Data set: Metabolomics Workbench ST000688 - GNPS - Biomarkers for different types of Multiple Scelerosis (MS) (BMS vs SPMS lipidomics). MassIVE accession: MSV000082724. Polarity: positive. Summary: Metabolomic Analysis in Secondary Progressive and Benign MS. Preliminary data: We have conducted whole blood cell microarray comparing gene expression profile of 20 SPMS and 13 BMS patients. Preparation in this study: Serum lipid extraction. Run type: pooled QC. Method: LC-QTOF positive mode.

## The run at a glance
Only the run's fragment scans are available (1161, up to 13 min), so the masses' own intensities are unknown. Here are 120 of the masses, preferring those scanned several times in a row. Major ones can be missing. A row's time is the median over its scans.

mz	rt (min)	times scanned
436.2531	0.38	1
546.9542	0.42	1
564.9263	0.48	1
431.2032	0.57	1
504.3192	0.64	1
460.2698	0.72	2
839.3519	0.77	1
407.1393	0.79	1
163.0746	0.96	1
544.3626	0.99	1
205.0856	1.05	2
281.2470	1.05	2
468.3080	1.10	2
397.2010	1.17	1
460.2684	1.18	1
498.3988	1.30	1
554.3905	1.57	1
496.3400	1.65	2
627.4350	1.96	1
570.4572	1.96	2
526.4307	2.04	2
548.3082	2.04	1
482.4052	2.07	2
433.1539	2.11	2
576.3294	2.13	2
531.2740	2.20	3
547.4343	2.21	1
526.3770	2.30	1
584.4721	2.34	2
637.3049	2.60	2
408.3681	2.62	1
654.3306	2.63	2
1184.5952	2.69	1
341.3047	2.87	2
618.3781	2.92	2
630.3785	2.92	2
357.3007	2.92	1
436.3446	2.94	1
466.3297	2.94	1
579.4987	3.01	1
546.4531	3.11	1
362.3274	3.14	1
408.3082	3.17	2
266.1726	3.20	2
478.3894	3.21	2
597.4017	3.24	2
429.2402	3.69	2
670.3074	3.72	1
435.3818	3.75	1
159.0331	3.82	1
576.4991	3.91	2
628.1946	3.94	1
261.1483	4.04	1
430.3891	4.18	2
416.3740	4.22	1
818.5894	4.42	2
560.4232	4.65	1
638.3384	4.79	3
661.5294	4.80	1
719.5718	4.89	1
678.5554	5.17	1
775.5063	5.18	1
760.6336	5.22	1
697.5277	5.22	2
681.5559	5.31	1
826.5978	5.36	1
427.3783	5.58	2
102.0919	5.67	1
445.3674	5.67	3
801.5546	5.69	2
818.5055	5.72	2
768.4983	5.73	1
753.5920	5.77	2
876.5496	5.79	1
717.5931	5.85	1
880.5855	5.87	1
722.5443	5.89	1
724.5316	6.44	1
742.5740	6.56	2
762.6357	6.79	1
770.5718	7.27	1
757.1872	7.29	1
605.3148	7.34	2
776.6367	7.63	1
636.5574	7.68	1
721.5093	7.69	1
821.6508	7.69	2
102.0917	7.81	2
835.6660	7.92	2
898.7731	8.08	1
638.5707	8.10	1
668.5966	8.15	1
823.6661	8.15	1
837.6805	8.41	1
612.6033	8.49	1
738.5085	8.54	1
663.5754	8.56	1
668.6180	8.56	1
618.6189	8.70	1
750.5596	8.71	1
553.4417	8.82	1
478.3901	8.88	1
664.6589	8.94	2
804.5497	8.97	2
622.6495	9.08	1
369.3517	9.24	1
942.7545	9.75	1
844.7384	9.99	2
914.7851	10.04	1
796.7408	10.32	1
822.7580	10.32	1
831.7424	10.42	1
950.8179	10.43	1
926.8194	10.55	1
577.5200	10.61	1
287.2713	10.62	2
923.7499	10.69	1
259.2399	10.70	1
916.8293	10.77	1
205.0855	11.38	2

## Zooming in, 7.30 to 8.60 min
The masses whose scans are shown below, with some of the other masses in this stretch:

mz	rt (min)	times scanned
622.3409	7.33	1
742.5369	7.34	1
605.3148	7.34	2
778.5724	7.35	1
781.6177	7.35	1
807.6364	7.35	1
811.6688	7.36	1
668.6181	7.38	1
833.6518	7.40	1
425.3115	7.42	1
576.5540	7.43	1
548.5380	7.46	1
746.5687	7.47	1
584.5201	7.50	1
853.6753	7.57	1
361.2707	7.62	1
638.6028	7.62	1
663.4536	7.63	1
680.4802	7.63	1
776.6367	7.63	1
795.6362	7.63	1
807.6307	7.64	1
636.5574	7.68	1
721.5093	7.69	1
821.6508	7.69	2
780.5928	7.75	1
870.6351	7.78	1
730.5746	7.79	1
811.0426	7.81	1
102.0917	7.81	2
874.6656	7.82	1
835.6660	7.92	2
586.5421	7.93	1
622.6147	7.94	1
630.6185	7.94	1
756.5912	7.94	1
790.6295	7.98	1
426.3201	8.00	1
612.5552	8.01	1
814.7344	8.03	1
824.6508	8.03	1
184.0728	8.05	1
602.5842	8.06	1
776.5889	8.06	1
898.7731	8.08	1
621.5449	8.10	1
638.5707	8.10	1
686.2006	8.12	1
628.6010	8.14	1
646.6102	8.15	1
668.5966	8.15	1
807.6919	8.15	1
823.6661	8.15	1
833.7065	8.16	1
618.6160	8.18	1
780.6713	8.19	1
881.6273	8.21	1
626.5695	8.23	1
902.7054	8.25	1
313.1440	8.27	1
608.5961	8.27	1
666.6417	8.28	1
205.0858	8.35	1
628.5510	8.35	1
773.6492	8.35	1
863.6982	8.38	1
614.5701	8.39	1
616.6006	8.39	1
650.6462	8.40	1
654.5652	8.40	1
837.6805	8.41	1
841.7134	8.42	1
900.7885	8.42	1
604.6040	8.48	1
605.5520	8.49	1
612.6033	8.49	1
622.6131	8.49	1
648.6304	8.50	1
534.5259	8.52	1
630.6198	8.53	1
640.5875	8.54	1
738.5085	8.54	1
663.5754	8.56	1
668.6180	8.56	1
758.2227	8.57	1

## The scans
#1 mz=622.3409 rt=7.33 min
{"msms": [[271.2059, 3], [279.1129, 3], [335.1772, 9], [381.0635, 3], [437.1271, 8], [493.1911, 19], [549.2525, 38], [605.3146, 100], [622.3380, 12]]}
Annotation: [M+NH4]+ of C33H50O6P2, probably Bis (2,4-di-tert-butylphenyl) pentaerythritol diphosphite, CC(C)(C)c1ccc(OP2OCC3(CO2)COP(Oc2ccc(C(C)(C)C)cc2C(C)(C)C)OC3)c(C(C)(C)C)c1.
Annotated peaks: 622.3380 C33H54NO6P2+ (precursor); 605.3146 C33H51O6P2+; 549.2525 C29H43O6P2+; 493.1911 C25H35O6P2+; 437.1271 C21H27O6P2+
Chance of each structure for C33H50O6P2 [M+NH4]+: Bis (2,4-di-tert-butylphenyl) pentaerythritol diphosphite, CC(C)(C)c1ccc(OP2OCC3(CO2)COP(Oc2ccc(C(C)(C)C)cc2C(C)(C)C)OC3)c(C(C)(C)C)c1 0.71; something else 0.29

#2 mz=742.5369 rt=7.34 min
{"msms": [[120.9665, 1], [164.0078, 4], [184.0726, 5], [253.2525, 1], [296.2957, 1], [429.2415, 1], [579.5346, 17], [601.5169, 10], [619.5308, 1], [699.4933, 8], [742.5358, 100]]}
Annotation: Tentative composition C39H78NNaO8P+. Class: Glycerophospholipids.
Annotated peaks: 742.5358 C39H78NNaO8P+ (precursor); 699.4933 C37H73NaO8P+; 601.5169 C37H70NaO4+; 296.2957 C19H38NO+; 253.2525 C17H33O+; 164.0078 C2H8NNaO4P+

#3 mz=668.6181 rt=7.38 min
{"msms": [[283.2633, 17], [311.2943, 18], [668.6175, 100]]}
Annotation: Tentative composition C41H82NO5+.
Annotated peaks: 668.6175 C41H82NO5+ (precursor); 311.2943 C20H39O2+; 283.2633 C18H35O2+

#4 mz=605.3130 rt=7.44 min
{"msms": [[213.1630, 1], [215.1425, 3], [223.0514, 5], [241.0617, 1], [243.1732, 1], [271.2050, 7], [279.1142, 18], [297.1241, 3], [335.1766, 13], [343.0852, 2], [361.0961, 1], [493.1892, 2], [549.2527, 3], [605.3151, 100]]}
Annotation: Comes out with scan 1, and the two masses fit one molecule, C33H50O6P2, as [M+NH4]+ there and [M+H]+ here. Putatively Bis (2,4-di-tert-butylphenyl) pentaerythritol diphosphite (C33H50O6P2, [M+H]+): C12(COP(Oc3ccc(C(C)(C)C)cc3C(C)(C)C)OC1)COP(Oc1ccc(C(C)(C)C)cc1C(C)(C)C)OC2.
Annotated peaks: 605.3151 C33H51O6P2+ (precursor); 335.1766 C19H28O3P+; 279.1142 C15H20O3P+; 271.2050 C19H27O+; 243.1732 C17H23O+; 223.0514 C11H12O3P+; 215.1425 C15H19O+; 213.1630 C16H21+

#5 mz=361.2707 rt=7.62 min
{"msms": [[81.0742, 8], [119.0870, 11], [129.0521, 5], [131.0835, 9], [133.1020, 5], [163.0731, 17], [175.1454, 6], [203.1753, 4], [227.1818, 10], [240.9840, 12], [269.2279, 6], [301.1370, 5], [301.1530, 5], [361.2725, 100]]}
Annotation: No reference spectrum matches. No formula scored well. By mass alone: 133.1020 C10H13+.

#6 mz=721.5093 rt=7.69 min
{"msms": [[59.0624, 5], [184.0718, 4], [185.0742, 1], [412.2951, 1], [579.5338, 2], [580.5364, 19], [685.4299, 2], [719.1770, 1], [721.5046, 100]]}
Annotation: Tentative composition C44H70N2O4P+. Another ion of the same compound would help confirm this.

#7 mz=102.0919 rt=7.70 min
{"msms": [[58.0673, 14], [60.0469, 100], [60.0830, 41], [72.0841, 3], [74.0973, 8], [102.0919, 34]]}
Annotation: Tentative composition C5H12NO+. Much of the strong signal is not assigned to this ion.

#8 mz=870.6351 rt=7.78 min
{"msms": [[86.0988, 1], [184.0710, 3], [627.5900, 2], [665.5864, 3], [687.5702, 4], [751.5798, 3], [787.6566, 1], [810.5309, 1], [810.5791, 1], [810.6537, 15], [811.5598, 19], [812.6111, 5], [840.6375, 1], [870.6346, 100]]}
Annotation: Likely formula C50H90NO7P ([M+Na]+, ion C50H90NNaO7P+). Class: Glycerophospholipids.
Annotated peaks: 870.6346 C50H90NNaO7P+ (precursor); 812.6111 C50H85O6P+•; 811.5598 C47H81NaO7P+; 810.5791 C47H82NNaO6P+

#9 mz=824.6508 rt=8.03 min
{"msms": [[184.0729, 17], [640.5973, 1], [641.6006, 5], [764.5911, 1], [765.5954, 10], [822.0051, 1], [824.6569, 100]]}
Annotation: Lipid: PC O-40:4 (C48H90NO7P, [M+H]+).
Annotated peaks: 824.6569 C48H91NO7P+ (precursor); 764.5911 C45H83NO6P+; 184.0729 C5H15NO4P+

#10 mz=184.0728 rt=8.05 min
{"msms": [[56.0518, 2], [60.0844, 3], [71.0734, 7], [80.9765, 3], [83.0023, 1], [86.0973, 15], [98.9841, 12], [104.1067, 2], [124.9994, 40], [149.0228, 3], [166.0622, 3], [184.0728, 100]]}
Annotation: The ion is C5H15NO4P+.
Annotated peaks: 184.0728 C5H15NO4P+ (precursor); 166.0622 C5H13NO3P+; 124.9994 C2H6O4P+; 104.1067 C5H14NO+; 98.9841 H4O4P+; 86.0973 C5H12N+

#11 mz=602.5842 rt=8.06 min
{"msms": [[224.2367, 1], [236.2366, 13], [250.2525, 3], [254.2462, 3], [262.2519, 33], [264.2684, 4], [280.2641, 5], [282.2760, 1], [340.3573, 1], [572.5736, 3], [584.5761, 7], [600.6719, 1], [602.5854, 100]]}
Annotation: A weak lead: Cer 40:2;O2, C40H77NO3, [M+H-H2O]+.
Annotated peaks: 602.5854 C40H76NO2+ (precursor); 584.5761 C40H74NO+; 572.5736 C39H74NO+; 280.2641 C18H34NO+; 264.2684 C18H34N+; 262.2519 C18H32N+; 254.2462 C16H32NO+; 250.2525 C17H32N+; 236.2366 C16H30N+; 224.2367 C15H30N+

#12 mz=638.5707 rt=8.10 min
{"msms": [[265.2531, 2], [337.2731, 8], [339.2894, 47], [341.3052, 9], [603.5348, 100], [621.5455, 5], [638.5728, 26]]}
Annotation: The fragments point to diacylglycerol: DG 18:1_18:1, C39H72O5, [M+NH4]+.
Annotated peaks: 638.5728 C39H76NO5+ (precursor); 621.5455 C39H73O5+; 603.5348 C39H71O4+; 341.3052 C21H41O3+; 339.2894 C21H39O3+; 337.2731 C21H37O3+

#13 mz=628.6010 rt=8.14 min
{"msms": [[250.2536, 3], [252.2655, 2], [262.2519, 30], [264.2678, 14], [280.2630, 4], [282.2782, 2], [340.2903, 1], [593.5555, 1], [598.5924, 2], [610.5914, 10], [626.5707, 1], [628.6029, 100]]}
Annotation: The ion is C42H78NO2+.
Annotated peaks: 628.6029 C42H78NO2+ (precursor); 610.5914 C42H76NO+; 598.5924 C41H76NO+; 282.2782 C18H36NO+; 280.2630 C18H34NO+; 264.2678 C18H34N+; 262.2519 C18H32N+; 250.2536 C17H32N+

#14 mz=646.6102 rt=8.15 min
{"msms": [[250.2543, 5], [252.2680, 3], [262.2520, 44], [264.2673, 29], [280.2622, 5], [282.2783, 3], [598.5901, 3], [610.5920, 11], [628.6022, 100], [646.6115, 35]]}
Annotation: Likely formula C42H79NO3 ([M+H]+, ion C42H80NO3+). Class: Sphingolipids.
Annotated peaks: 646.6115 C42H80NO3+ (precursor); 628.6022 C42H78NO2+; 610.5920 C42H76NO+; 280.2622 C18H34NO+; 264.2673 C18H34N+; 262.2520 C18H32N+; 250.2543 C17H32N+

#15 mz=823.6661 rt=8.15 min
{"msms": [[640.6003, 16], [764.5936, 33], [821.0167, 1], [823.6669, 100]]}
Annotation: Lipid SM 41:1;O2 (C46H93N2O6P, [M+Na]+); chains and positions are not fixed.
Annotated peaks: 823.6669 C46H93N2NaO6P+ (precursor); 764.5936 C43H84NNaO6P+

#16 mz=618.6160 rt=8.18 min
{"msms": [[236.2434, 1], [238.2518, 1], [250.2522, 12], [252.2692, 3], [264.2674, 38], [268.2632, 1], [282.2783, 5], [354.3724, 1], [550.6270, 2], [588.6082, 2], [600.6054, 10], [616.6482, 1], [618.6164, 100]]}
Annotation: The ion is C41H80NO2+.
Annotated peaks: 618.6164 C41H80NO2+ (precursor); 600.6054 C41H78NO+; 588.6082 C40H78NO+; 282.2783 C18H36NO+; 264.2674 C18H34N+; 252.2692 C17H34N+; 250.2522 C17H32N+

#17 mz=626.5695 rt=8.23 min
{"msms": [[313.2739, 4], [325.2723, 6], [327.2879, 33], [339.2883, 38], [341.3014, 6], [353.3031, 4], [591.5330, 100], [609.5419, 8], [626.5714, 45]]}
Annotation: [M+NH4]+ of DG 17:0_18:1, C38H72O5 (rule-based lipid annotation).
Annotated peaks: 626.5714 C38H76NO5+ (precursor); 609.5419 C38H73O5+; 591.5330 C38H71O4+; 353.3031 C22H41O3+; 339.2883 C21H39O3+; 327.2879 C20H39O3+; 325.2723 C20H37O3+

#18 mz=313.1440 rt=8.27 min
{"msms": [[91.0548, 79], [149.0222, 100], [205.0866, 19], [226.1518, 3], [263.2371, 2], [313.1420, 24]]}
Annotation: Likely Benzyl butyl phthalate, CCCCOC(=O)c1ccccc1C(=O)OCc1ccccc1 or a close isomer (C19H20O4, [M+H]+).
Annotated peaks: 313.1420 C19H21O4+ (precursor); 205.0866 C12H13O3+; 149.0222 C8H5O3+; 91.0548 C7H7+
Chance of each structure for C19H20O4 [M+H]+: Benzyl butyl phthalate, CCCCOC(=O)c1ccccc1C(=O)OCc1ccccc1 0.45; something else 0.55

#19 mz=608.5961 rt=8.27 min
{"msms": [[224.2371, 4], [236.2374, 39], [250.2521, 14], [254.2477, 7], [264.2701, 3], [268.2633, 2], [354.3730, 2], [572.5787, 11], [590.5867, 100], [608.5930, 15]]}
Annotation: A weak lead: Cer 39:1;O2, C39H77NO3, [M+H]+.
Annotated peaks: 608.5930 C39H78NO3+ (precursor); 590.5867 C39H76NO2+; 572.5787 C39H74NO+; 254.2477 C16H32NO+; 250.2521 C17H32N+; 236.2374 C16H30N+

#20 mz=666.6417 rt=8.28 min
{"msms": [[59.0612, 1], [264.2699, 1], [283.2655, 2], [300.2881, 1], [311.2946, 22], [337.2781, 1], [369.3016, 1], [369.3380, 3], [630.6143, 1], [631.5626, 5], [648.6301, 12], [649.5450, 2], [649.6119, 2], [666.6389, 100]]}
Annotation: Likely formula C42H83NO4 ([M+H]+, ion C42H84NO4+). Class: Sphingolipids.
Annotated peaks: 666.6389 C42H84NO4+ (precursor); 649.6119 C42H81O4+; 648.6301 C42H82NO3+; 630.6143 C42H80NO2+; 369.3380 C23H45O3+; 369.3016 C22H41O4+; 311.2946 C20H39O2+; 300.2881 C18H38NO2+; 264.2699 C18H34N+

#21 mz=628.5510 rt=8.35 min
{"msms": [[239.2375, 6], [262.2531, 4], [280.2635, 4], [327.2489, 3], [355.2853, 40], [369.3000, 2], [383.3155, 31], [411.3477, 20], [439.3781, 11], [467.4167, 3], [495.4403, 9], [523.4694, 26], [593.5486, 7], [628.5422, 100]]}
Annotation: [M+NH4]+ of TG 34:0, C37H70O6 (rule-based lipid annotation).
Annotated peaks: 523.4694 C33H63O4+; 495.4403 C31H59O4+; 439.3781 C27H51O4+; 411.3477 C25H47O4+; 383.3155 C23H43O4+; 369.3000 C22H41O4+; 355.2853 C21H39O4+; 280.2635 C18H34NO+; 262.2531 C18H32N+; 239.2375 C16H31O+

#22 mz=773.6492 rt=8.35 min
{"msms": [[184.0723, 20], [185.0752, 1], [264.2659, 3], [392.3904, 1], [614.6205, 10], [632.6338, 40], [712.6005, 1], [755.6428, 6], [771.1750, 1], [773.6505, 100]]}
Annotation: The ion is C44H90N2O6P+. Class: Organic phosphoric acids and derivatives.
Annotated peaks: 773.6505 C44H90N2O6P+ (precursor); 755.6428 C44H88N2O5P+; 632.6338 C42H82NO2+; 614.6205 C42H80NO+; 184.0723 C5H15NO4P+

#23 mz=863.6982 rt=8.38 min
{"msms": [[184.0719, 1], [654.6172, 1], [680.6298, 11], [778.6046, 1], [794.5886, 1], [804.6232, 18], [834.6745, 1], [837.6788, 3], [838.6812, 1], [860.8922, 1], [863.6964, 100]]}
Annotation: Likely formula C49H97N2O6P ([M+Na]+, ion C49H97N2NaO6P+). Class: Sphingolipids.
Annotated peaks: 863.6964 C49H97N2NaO6P+ (precursor); 804.6232 C46H88NNaO6P+; 778.6046 C44H86NNaO6P+

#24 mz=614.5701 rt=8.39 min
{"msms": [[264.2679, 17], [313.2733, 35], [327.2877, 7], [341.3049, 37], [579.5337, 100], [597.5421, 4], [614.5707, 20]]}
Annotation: Lipid: DG 16:0_18:0 (C37H72O5, [M+NH4]+).
Annotated peaks: 614.5707 C37H76NO5+ (precursor); 597.5421 C37H73O5+; 579.5337 C37H71O4+; 341.3049 C21H41O3+; 327.2877 C20H39O3+; 313.2733 C19H37O3+; 264.2679 C18H34N+

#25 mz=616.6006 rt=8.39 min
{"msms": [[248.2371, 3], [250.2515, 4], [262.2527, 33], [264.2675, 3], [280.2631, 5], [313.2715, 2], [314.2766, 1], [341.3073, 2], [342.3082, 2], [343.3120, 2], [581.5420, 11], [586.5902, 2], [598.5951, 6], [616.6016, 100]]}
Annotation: Likely the lipid Cer 41:2;O2 (C41H79NO3, [M+H-H2O]+).
Annotated peaks: 616.6016 C41H78NO2+ (precursor); 598.5951 C41H76NO+; 586.5902 C40H76NO+; 280.2631 C18H34NO+; 264.2675 C18H34N+; 262.2527 C18H32N+; 250.2515 C17H32N+; 248.2371 C17H30N+

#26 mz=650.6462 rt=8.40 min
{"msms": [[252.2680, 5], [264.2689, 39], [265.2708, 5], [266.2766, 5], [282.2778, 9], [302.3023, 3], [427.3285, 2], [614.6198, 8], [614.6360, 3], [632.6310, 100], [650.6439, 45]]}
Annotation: ceramide; Cer 18:1;O2/24:0; C42H83NO3; [M+H]+.
Annotated peaks: 650.6439 C42H84NO3+ (precursor); 632.6310 C42H82NO2+; 614.6198 C42H80NO+; 282.2778 C18H36NO+; 264.2689 C18H34N+; 252.2680 C17H34N+

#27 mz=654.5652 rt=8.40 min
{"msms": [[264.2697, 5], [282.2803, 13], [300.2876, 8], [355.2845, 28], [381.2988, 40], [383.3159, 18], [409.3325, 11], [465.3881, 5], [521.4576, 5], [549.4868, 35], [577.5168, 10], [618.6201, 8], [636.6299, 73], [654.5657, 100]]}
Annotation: [M+NH4]+ of TG 36:1, C39H72O6 (rule-based lipid annotation).
Annotated peaks: 654.5657 C39H76NO6+ (precursor); 577.5168 C37H69O4+; 549.4868 C35H65O4+; 521.4576 C33H61O4+; 409.3325 C25H45O4+; 383.3159 C23H43O4+; 381.2988 C23H41O4+; 355.2845 C21H39O4+; 300.2876 C18H38NO2+; 282.2803 C18H36NO+; 264.2697 C18H34N+

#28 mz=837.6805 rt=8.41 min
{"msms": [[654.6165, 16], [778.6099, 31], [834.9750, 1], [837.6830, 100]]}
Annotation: Lipid SM 42:1;O2 (C47H95N2O6P, [M+Na]+); chains and positions are not fixed.
Annotated peaks: 837.6830 C47H95N2NaO6P+ (precursor); 778.6099 C44H86NNaO6P+

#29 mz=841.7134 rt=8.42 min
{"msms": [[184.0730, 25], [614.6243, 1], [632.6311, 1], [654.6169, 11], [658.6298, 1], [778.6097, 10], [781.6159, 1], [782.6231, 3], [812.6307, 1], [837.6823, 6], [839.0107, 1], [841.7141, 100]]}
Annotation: Comes out with scan 23, and the two masses fit one molecule, C49H97N2O6P, as [M+Na]+ there and [M+H]+ here. sphingomyelin; SM 44:2;O2; C49H97N2O6P; [M+H]+.
Annotated peaks: 841.7141 C49H98N2O6P+ (precursor); 184.0730 C5H15NO4P+

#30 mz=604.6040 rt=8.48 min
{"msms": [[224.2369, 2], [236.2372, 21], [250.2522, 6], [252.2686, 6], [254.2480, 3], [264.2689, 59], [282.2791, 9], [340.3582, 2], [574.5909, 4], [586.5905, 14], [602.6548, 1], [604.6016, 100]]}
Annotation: The ion is C40H78NO2+. Class: Sphingolipids.
Annotated peaks: 604.6016 C40H78NO2+ (precursor); 586.5905 C40H76NO+; 574.5909 C39H76NO+; 282.2791 C18H36NO+; 264.2689 C18H34N+; 254.2480 C16H32NO+; 252.2686 C17H34N+; 250.2522 C17H32N+; 236.2372 C16H30N+

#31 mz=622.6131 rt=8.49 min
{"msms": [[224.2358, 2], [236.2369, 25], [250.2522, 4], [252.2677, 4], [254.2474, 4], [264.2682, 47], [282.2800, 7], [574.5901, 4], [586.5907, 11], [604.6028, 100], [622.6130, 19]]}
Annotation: Lipid: Cer 40:1;O2 (C40H79NO3, [M+H]+). Only the total of carbons and double bonds is known.
Annotated peaks: 622.6130 C40H80NO3+ (precursor); 604.6028 C40H78NO2+; 586.5907 C40H76NO+; 282.2800 C18H36NO+; 264.2682 C18H34N+; 250.2522 C17H32N+; 236.2369 C16H30N+

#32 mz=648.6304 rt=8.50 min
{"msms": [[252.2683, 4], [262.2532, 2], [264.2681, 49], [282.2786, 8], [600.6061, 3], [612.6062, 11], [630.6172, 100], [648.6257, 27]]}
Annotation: Level 3: Cer 18:1;O2/24:1 | C42H81NO3 | [M+H]+.
Annotated peaks: 648.6257 C42H82NO3+ (precursor); 630.6172 C42H80NO2+; 612.6062 C42H78NO+; 282.2786 C18H36NO+; 264.2681 C18H34N+; 252.2683 C17H34N+

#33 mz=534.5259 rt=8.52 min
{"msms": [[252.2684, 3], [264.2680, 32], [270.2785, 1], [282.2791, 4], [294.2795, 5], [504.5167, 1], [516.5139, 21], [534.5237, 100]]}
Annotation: ceramide; Cer 18:1;O2/17:0; C35H69NO3; [M+H-H2O]+.
Annotated peaks: 534.5237 C35H68NO2+ (precursor); 516.5139 C35H66NO+; 294.2795 C19H36NO+; 282.2791 C18H36NO+; 264.2680 C18H34N+; 252.2684 C17H34N+

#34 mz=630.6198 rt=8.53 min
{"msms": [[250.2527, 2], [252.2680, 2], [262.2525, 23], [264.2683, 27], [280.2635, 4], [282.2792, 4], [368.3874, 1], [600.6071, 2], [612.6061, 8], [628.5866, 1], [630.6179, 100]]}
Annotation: Elutes with scan 32, and together they fit one molecule, C42H81NO3, as [M+H]+ there and [M+H-H2O]+ here. The ion is then C42H80NO2+.
Annotated peaks: 630.6179 C42H80NO2+ (precursor); 612.6061 C42H78NO+; 600.6071 C41H78NO+; 282.2792 C18H36NO+; 280.2635 C18H34NO+; 264.2683 C18H34N+; 262.2525 C18H32N+; 252.2680 C17H34N+; 250.2527 C17H32N+

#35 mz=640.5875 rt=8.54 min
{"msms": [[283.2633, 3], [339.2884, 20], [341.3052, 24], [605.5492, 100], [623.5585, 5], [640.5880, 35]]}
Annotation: Fragments are those of a diacylglycerol. Mass fits DG 18:0_18:1, C39H74O5, as [M+NH4]+.
Annotated peaks: 640.5880 C39H78NO5+ (precursor); 623.5585 C39H75O5+; 605.5492 C39H73O4+; 341.3052 C21H41O3+; 339.2884 C21H39O3+

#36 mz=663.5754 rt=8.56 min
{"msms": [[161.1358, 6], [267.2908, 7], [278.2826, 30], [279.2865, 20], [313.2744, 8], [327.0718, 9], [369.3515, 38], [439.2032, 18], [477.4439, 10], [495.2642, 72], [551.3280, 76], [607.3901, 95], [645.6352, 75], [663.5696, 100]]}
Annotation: Tentative composition C45H75O3+. This scan alone may not settle the call.

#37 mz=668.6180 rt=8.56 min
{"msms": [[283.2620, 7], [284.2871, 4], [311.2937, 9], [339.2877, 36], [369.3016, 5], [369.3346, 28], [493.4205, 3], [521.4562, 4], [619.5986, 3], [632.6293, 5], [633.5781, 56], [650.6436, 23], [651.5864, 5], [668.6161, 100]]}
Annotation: Level 3: DG 18:1_20:0 | C41H78O5 | [M+NH4]+.
Annotated peaks: 668.6161 C41H82NO5+ (precursor); 633.5781 C41H77O4+; 369.3346 C23H45O3+; 369.3016 C22H41O4+; 339.2877 C21H39O3+; 311.2937 C20H39O2+; 283.2620 C18H35O2+

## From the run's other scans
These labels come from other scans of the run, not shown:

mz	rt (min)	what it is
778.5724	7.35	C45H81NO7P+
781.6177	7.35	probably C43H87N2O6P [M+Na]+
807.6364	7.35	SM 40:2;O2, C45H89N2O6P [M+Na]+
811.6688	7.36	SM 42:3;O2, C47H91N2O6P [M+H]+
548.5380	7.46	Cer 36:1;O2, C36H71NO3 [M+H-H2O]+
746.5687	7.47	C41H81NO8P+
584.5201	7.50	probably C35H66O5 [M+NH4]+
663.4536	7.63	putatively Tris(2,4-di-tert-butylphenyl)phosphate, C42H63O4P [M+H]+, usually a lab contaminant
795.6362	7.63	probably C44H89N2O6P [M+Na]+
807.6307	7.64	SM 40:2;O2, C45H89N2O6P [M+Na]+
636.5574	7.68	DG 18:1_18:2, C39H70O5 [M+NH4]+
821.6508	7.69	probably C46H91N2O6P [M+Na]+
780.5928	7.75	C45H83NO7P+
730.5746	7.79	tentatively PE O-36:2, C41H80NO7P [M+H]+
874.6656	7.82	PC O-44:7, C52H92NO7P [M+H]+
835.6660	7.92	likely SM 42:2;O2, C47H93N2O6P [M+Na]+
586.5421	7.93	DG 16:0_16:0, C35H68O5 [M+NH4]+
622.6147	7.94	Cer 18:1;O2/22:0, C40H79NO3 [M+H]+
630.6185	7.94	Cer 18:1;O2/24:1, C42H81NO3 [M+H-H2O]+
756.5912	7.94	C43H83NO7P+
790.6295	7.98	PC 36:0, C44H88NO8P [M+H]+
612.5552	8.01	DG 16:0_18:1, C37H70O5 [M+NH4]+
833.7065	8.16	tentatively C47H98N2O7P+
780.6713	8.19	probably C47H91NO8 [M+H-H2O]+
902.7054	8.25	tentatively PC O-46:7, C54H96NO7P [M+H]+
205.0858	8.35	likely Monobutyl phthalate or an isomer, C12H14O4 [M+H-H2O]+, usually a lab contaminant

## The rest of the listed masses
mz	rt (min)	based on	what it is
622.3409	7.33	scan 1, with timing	probably [M+NH4]+ of the molecule that gives 605.3148 (C33H50O6P2), usually a lab contaminant
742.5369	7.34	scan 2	tentatively C39H78NNaO8P+
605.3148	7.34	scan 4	putatively Bis (2,4-di-tert-butylphenyl) pentaerythritol diphosphite, C33H50O6P2 [M+H]+, usually a lab contaminant
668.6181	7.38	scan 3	tentatively C41H82NO5+
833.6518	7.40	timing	probably [M+Na]+ of the molecule that gives 811.6688 (SM 42:3;O2)
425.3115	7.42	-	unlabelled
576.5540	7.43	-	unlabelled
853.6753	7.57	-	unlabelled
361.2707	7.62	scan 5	unlabelled
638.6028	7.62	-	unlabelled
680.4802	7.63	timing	probably [M+NH4]+ of the molecule that gives 663.4536 (putatively Tris(2,4-di-tert-butylphenyl)phosphate), usually a lab contaminant
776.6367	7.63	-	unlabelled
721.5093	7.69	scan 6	tentatively C44H70N2O4P+
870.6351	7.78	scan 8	probably C50H90NO7P [M+Na]+
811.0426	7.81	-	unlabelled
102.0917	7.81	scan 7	tentatively C5H12NO+ (the spectrum may be mixed)
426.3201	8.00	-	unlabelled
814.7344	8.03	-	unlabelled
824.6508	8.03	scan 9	PC O-40:4, C48H90NO7P [M+H]+
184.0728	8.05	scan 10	C5H15NO4P+
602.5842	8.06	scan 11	tentatively Cer 40:2;O2, C40H77NO3 [M+H-H2O]+
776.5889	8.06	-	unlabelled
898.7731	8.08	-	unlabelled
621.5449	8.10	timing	probably [M+H]+ of the molecule that gives 638.5707 (DG 18:1_18:1)
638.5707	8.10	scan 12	DG 18:1_18:1, C39H72O5 [M+NH4]+
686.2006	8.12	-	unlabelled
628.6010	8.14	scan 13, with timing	probably [M+H-H2O]+ of the molecule that gives 646.6102 (C42H79NO3)
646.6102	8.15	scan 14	probably C42H79NO3 [M+H]+
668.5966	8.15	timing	probably [M+Na]+ of the molecule that gives 646.6102 (C42H79NO3)
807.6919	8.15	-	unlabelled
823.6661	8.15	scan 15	SM 41:1;O2, C46H93N2O6P [M+Na]+
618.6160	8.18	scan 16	C41H80NO2+
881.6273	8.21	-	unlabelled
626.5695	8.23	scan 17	DG 17:0_18:1, C38H72O5 [M+NH4]+
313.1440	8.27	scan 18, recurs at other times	likely Benzyl butyl phthalate or an isomer, C19H20O4 [M+H]+, usually a lab contaminant (perhaps background, or a peak's tail)
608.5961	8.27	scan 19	tentatively Cer 39:1;O2, C39H77NO3 [M+H]+
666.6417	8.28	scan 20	probably C42H83NO4 [M+H]+
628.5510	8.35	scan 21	TG 34:0, C37H70O6 [M+NH4]+
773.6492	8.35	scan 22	C44H90N2O6P+
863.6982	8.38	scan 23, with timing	probably [M+Na]+ of the molecule that gives 841.7134 (SM 44:2;O2)
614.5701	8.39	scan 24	DG 16:0_18:0, C37H72O5 [M+NH4]+
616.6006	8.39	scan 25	likely Cer 41:2;O2, C41H79NO3 [M+H-H2O]+
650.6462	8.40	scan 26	Cer 18:1;O2/24:0, C42H83NO3 [M+H]+
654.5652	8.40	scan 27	TG 36:1, C39H72O6 [M+NH4]+
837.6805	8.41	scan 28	SM 42:1;O2, C47H95N2O6P [M+Na]+
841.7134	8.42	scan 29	SM 44:2;O2, C49H97N2O6P [M+H]+
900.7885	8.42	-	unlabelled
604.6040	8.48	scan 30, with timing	probably [M+H-H2O]+ of the molecule that gives 622.6131 (Cer 40:1;O2)
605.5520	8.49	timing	probably [M+H-H2O]+ of the molecule that gives 640.5875 (DG 18:0_18:1)
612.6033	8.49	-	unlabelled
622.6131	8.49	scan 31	Cer 40:1;O2, C40H79NO3 [M+H]+
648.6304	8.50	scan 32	Cer 18:1;O2/24:1, C42H81NO3 [M+H]+
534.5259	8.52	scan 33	Cer 18:1;O2/17:0, C35H69NO3 [M+H-H2O]+
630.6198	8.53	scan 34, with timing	probably [M+H-H2O]+ of the molecule that gives 648.6304 (Cer 18:1;O2/24:1)
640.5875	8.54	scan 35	DG 18:0_18:1, C39H74O5 [M+NH4]+
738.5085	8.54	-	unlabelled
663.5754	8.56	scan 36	tentatively C45H75O3+
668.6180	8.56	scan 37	DG 18:1_20:0, C41H78O5 [M+NH4]+
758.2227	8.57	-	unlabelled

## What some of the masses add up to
- At 7.34 min, 2 masses probably come from one molecule, putatively Bis (2,4-di-tert-butylphenyl) pentaerythritol diphosphite (C33H50O6P2), usually a lab contaminant: 605.3148 [M+H]+ and 622.3409 [M+NH4]+.
- At 7.36 min, 2 masses probably come from one molecule, SM 42:3;O2 (C47H91N2O6P): 811.6688 [M+H]+ and 833.6518 [M+Na]+.
- At 7.63 min, 2 masses probably come from one molecule, putatively Tris(2,4-di-tert-butylphenyl)phosphate (C42H63O4P), usually a lab contaminant: 663.4536 [M+H]+ and 680.4802 [M+NH4]+.
- At 8.10 min, 2 masses probably come from one molecule, DG 18:1_18:1 (C39H72O5): 638.5707 [M+NH4]+ and 621.5449 [M+H]+.
- At 8.15 min, 3 masses probably come from one molecule, C42H79NO3: 646.6102 [M+H]+, 668.5966 [M+Na]+ and 628.6010 [M+H-H2O]+.
- At 8.42 min, 2 masses probably come from one molecule, SM 44:2;O2 (C49H97N2O6P): 841.7134 [M+H]+ and 863.6982 [M+Na]+.
- At 8.49 min, 2 masses probably come from one molecule, Cer 40:1;O2 (C40H79NO3): 622.6131 [M+H]+ and 604.6040 [M+H-H2O]+.
- At 8.50 min, 2 masses probably come from one molecule, Cer 18:1;O2/24:1 (C42H81NO3): 648.6304 [M+H]+ and 630.6198 [M+H-H2O]+.
- At 8.54 min, 2 masses probably come from one molecule, DG 18:0_18:1 (C39H74O5): 640.5875 [M+NH4]+ and 605.5520 [M+H-H2O]+.